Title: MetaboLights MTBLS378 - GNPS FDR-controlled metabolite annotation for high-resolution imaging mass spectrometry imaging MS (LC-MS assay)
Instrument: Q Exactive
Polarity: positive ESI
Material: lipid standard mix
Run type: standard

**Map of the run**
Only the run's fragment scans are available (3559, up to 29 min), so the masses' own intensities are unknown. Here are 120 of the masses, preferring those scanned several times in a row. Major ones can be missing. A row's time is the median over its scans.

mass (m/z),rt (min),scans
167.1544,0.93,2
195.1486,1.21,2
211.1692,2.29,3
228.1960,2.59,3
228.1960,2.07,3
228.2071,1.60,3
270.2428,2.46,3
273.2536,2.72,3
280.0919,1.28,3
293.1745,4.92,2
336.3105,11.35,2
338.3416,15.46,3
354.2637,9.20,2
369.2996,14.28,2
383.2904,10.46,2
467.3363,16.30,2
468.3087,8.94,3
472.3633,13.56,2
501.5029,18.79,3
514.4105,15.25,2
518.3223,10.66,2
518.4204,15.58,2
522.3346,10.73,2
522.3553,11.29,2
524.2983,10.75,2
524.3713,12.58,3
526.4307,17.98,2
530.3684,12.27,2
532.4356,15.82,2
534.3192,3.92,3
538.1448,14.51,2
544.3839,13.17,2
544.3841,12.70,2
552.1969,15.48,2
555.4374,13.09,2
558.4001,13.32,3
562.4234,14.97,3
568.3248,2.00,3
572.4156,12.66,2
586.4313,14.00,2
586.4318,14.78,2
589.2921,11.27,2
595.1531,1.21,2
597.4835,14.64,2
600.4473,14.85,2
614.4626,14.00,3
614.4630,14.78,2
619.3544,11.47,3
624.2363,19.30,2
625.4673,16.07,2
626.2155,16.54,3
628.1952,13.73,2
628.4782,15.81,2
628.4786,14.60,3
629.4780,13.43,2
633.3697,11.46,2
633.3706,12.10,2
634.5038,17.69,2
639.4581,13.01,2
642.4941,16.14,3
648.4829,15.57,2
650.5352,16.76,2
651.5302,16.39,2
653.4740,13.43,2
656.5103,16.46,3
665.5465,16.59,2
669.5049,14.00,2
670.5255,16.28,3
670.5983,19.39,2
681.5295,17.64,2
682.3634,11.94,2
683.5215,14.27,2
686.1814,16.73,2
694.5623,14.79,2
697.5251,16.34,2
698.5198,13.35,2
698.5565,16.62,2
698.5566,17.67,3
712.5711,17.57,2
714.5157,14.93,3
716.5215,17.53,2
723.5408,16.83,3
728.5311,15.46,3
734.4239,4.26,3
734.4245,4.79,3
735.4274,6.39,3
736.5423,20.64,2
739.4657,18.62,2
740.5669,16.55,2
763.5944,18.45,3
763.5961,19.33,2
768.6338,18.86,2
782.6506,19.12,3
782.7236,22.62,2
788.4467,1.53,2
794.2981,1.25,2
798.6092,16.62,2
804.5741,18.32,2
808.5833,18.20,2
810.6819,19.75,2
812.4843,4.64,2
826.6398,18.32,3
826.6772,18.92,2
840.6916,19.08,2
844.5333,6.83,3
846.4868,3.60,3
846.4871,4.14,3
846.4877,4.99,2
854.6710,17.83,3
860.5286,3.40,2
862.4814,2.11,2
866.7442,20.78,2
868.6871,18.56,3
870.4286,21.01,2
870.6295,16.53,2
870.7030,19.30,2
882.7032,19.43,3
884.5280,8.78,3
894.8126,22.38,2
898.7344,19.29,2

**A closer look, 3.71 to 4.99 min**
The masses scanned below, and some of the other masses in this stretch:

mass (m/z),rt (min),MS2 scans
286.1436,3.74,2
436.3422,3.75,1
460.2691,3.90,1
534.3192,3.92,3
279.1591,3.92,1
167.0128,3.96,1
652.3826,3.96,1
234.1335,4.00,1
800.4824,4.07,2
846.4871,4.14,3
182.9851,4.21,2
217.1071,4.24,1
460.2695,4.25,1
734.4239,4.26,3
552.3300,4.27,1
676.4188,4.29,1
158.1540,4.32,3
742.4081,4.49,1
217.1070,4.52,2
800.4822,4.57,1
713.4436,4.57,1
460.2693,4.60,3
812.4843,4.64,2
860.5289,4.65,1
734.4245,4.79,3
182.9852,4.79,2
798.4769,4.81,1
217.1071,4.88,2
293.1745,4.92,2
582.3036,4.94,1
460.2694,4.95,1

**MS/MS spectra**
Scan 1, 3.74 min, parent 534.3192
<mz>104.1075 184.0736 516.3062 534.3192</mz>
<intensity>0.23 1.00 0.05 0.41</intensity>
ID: Likely the lipid PC 18:2 (C26H48NO8P, [M+H]+).
Assigned peaks: 534.3192 C26H49NO8P+ (precursor); 104.1075 C5H14NO+

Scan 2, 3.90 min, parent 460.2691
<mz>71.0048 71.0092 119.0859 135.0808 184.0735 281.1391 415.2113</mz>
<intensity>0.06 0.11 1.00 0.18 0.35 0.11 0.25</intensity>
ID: Losses from the precursor: C2H7N to 415.2113. Tentative formulas, best first: C26H38NO6+, score 0.63. If C26H38NO6+: peaks explained: 415.2113 C24H31O6+, 281.1391 C15H21O5+, 135.0808 C9H11O+, 119.0859 C9H11+.

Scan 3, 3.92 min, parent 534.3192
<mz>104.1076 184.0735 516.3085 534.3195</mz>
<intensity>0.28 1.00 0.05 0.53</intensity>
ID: Likely the lipid PC 18:2 (C26H48NO8P, [M+H]+).
Assigned peaks: 534.3195 C26H49NO8P+ (precursor); 516.3085 C26H47NO7P+ loss of H2O; 104.1076 C5H14NO+

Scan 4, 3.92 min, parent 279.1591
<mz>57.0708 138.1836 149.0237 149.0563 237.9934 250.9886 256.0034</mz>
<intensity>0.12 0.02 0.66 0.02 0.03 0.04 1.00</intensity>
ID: The ion is C16H23O4+.

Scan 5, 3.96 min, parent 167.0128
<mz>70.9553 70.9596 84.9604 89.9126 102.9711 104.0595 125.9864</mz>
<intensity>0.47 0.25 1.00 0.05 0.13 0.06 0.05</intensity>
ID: Reads as inorganic or metal-containing ion.

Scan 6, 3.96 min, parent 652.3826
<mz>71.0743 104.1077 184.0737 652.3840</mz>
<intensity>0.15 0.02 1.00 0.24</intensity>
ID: Ion formula probably C31H59NO11P+.

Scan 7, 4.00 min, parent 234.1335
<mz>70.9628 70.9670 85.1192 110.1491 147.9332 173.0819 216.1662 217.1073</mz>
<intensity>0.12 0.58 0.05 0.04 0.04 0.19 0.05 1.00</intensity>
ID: C10H20NO5+; most likely C10H16O5 as [M+NH4]+. No structure assigned.
Assigned peaks: 217.1073 C10H17O5+ loss of NH3; 173.0819 C8H13O4+ loss of C2H7NO
Candidates for C10H16O5 [M+NH4]+, with the chance of each: Lactone G (AA-DEG), O=C1CCCCC(=O)OCCOCCO1 (6%); 1,4,7,10,13-pentaoxacyclopentadec-14-yne, C1#COCCOCCOCCOCCO1 (4%); CC1OC2OC(C)C3OC(C)OC3C2O1 (3%); none of these (87%)

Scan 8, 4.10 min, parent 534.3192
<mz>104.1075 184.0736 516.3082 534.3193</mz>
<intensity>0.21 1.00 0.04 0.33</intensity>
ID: Likely the lipid PC 18:2 (C26H48NO8P, [M+H]+).
Assigned peaks: 534.3193 C26H49NO8P+ (precursor); 104.1075 C5H14NO+

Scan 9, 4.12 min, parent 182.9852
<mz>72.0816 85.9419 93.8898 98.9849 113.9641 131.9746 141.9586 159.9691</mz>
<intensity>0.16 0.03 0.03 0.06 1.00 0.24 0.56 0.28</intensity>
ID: Reads as inorganic or metal-containing ion.

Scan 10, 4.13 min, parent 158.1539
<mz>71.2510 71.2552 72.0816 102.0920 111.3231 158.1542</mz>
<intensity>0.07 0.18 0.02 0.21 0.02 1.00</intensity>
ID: The ion is C9H20NO+. This scan alone may not settle the call.

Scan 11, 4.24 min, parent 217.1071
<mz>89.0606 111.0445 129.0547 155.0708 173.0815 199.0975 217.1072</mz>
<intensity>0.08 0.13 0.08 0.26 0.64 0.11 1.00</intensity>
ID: The ion is C10H17O5+. This ion alone may not settle the call.
Assigned peaks: 217.1072 C10H17O5+ (precursor); 199.0975 C10H15O4+ loss of H2O; 173.0815 C8H13O4+ loss of C2H4O; 155.0708 C8H11O3+ loss of C2H6O2; 129.0547 C6H9O3+ loss of C4H8O2; 111.0445 C6H7O2+; 89.0606 C4H9O2+

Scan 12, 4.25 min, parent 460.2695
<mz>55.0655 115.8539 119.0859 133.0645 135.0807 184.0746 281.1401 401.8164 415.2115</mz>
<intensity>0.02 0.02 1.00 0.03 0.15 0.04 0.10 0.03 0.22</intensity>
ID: Losses from the precursor: C2H7N to 415.2115. Tentative formulas, best first: C26H38NO6+, score 0.84. If C26H38NO6+: fragments: 415.2115 C24H31O6+, 281.1401 C15H21O5+, 135.0807 C9H11O+, 119.0859 C9H11+.

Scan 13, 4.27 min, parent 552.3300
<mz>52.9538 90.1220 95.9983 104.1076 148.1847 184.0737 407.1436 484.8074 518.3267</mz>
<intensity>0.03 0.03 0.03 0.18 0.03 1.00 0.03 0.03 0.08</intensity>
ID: C26H51NO9P+; most likely C26H50NO9P as [M+H]+. No structure assigned.
Assigned peaks: 104.1076 C5H14NO+

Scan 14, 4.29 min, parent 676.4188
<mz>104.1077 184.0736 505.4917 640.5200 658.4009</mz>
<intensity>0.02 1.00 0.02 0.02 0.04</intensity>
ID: A weak lead: PC 26:3;O2, C34H62NO10P, [M+H]+.

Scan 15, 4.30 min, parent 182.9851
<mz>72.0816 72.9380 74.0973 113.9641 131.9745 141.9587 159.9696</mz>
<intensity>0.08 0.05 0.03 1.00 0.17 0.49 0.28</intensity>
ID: Reads as inorganic or metal-containing ion.

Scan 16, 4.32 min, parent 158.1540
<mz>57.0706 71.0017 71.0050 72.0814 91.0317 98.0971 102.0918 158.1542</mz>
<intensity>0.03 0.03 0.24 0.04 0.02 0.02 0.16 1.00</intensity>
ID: C9H20NO+; most likely C9H19NO as [M+H]+. No structure assigned.

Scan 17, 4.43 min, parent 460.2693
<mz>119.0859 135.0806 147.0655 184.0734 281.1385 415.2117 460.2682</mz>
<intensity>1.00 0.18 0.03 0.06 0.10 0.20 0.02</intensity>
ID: Level 4: C26H38NO6+.
Assigned peaks: 460.2682 C26H38NO6+ (precursor); 415.2117 C24H31O6+ loss of C2H7N; 281.1385 C15H21O5+; 135.0806 C9H11O+; 119.0859 C9H11+

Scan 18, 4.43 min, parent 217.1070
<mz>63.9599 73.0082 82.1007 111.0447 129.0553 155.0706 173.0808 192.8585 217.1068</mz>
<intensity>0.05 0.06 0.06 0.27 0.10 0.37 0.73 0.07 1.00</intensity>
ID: Tentatively Lactone G (AA-DEG), O=C1CCCCC(=O)OCCOCCO1 (C10H16O5, [M+H]+). This scan alone may not settle the call.
Assigned peaks: 217.1068 C10H17O5+ (precursor); 173.0808 C8H13O4+ loss of C2H4O; 155.0706 C8H11O3+ loss of C2H6O2; 129.0553 C6H9O3+ loss of C4H8O2; 111.0447 C6H7O2+
Candidates, with the chance of each: Lactone G (AA-DEG), O=C1CCCCC(=O)OCCOCCO1 as [M+H]+ (63%); bis(2-hydroxyethyl) hexanedioate, O=C(CCCCC(=O)OCCO)OCCO as [M+H-H2O]+ (6%); 6-[2-(2-hydroxyethoxy)ethoxy]-6-oxohexanoic acid, O=C(O)CCCCC(=O)OCCOCCO as [M+H-H2O]+ (5%); none of these (26%)

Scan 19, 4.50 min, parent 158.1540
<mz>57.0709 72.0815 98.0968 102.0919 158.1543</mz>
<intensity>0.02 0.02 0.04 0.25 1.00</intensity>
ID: C9H20NO+; most likely C9H19NO as [M+H]+. No structure assigned.
Assigned peaks: 158.1543 C9H20NO+ (precursor); 102.0919 C5H12NO+ loss of C4H8; 98.0968 C6H12N+ loss of C3H8O; 72.0815 C4H10N+ loss of C5H10O; 57.0709 C4H9+
Candidates for C9H19NO [M+H]+, with the chance of each: N,N-dibutylformamide, CCCCN(C=O)CCCC (37%); none of these (63%)

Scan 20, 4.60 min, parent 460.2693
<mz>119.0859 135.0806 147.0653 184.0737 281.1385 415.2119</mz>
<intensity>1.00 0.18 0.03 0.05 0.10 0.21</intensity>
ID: Level 4: C26H38NO6+.
Assigned peaks: 415.2119 C24H31O6+ loss of C2H7N; 281.1385 C15H21O5+; 135.0806 C9H11O+; 119.0859 C9H11+

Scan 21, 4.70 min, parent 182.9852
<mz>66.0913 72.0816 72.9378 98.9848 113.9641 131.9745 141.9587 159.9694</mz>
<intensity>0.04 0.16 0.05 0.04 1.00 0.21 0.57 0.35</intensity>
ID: Reads as inorganic or metal-containing ion.

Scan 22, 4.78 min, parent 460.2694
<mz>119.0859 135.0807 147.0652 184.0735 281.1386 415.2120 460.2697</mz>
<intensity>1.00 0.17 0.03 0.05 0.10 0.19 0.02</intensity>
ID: Losses from the precursor: C2H7N to 415.2120. Tentative formulas, best first: C26H38NO6+, score 0.88. If C26H38NO6+: assigned ions: 415.2120 C24H31O6+, 281.1386 C15H21O5+, 135.0807 C9H11O+, 119.0859 C9H11+.

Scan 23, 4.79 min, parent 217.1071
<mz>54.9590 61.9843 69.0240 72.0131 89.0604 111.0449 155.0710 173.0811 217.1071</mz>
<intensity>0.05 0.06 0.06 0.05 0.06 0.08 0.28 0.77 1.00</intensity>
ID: Tentatively Lactone G (AA-DEG), O=C1CCCCC(=O)OCCOCCO1 (C10H16O5, [M+H]+). This scan alone may not settle the call.
Assigned peaks: 217.1071 C10H17O5+ (precursor); 173.0811 C8H13O4+ loss of C2H4O; 155.0710 C8H11O3+ loss of C2H6O2; 111.0449 C6H7O2+; 89.0604 C4H9O2+
Candidates for C10H16O5 [M+H]+, with the chance of each: Lactone G (AA-DEG), O=C1CCCCC(=O)OCCOCCO1 (58%); none of these (42%)

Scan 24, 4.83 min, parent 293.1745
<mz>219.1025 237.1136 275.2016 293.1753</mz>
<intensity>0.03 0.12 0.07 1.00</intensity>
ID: C17H25O4+; most likely C17H24O4 as [M+H]+. No structure assigned.
Assigned peaks: 293.1753 C17H25O4+ (precursor); 237.1136 C13H17O4+ loss of C4H8; 219.1025 C13H15O3+ loss of C4H10O
Candidates for C17H24O4 [M+H]+, with the chance of each: CCC(C)C(=O)c1c(OC)cc(O)c(CC=C(C)C)c1O (12%); CCC(C)C(=O)c1c(OC)cc2c(c1O)CCC(C)(C)O2 (4%); CC(C)CCC(=O)c1c(O)cc2c(c1O)CCC(C)(C)O2 (4%); none of these (80%)

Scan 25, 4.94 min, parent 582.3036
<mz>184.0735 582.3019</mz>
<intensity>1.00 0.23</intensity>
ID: Tentative formulas, best first: C31H45NNaO8+, score 0.36.

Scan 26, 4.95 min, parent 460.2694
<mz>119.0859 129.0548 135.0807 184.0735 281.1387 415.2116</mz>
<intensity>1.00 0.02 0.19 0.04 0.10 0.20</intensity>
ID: Formula only (level 4): ion C26H38NO6+; adduct uncertain.
Assigned peaks: 415.2116 C24H31O6+ loss of C2H7N; 281.1387 C15H21O5+; 135.0807 C9H11O+; 119.0859 C9H11+

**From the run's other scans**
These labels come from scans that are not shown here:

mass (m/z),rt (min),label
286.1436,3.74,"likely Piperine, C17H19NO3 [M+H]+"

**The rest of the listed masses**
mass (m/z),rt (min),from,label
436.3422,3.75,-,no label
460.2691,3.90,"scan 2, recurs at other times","no label (perhaps background, or a peak's tail)"
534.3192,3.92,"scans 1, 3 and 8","likely PC 18:2, C26H48NO8P [M+H]+"
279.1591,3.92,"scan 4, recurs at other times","probably C16H23O4+ (perhaps background, or a peak's tail)"
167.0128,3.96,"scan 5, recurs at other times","probably an inorganic or metal-containing ion (perhaps background, or a peak's tail)"
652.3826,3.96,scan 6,tentatively C31H59NO11P+
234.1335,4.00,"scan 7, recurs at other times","probably C10H16O5 [M+NH4]+ (perhaps background, or a peak's tail)"
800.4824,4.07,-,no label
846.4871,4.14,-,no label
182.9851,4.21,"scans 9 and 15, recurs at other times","probably an inorganic or metal-containing ion (perhaps background, or a peak's tail)"
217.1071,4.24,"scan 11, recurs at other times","probably C10H17O5+ (perhaps background, or a peak's tail)"
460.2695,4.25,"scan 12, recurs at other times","no label (perhaps background, or a peak's tail)"
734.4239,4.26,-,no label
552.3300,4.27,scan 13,probably C26H50NO9P [M+H]+
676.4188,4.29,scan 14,"tentatively PC 26:3;O2, C34H62NO10P [M+H]+"
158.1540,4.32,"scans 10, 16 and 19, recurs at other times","probably C9H19NO [M+H]+ (perhaps background, or a peak's tail)"
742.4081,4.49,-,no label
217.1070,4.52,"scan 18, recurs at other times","tentatively Lactone G (AA-DEG), C10H16O5 [M+H]+, usually a lab contaminant (perhaps background, or a peak's tail)"
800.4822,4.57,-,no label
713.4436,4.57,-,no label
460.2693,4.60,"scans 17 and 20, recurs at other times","C26H38NO6+ (perhaps background, or a peak's tail)"
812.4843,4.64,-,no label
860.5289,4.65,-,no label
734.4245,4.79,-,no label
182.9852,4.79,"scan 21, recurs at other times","probably an inorganic or metal-containing ion (perhaps background, or a peak's tail)"
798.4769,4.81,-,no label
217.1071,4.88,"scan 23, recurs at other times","tentatively Lactone G (AA-DEG), C10H16O5 [M+H]+, usually a lab contaminant (perhaps background, or a peak's tail)"
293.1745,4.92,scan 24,probably C17H24O4 [M+H]+
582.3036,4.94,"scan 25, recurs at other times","no label (perhaps background, or a peak's tail)"
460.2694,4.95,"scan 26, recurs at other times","C26H38NO6+ (perhaps background, or a peak's tail)"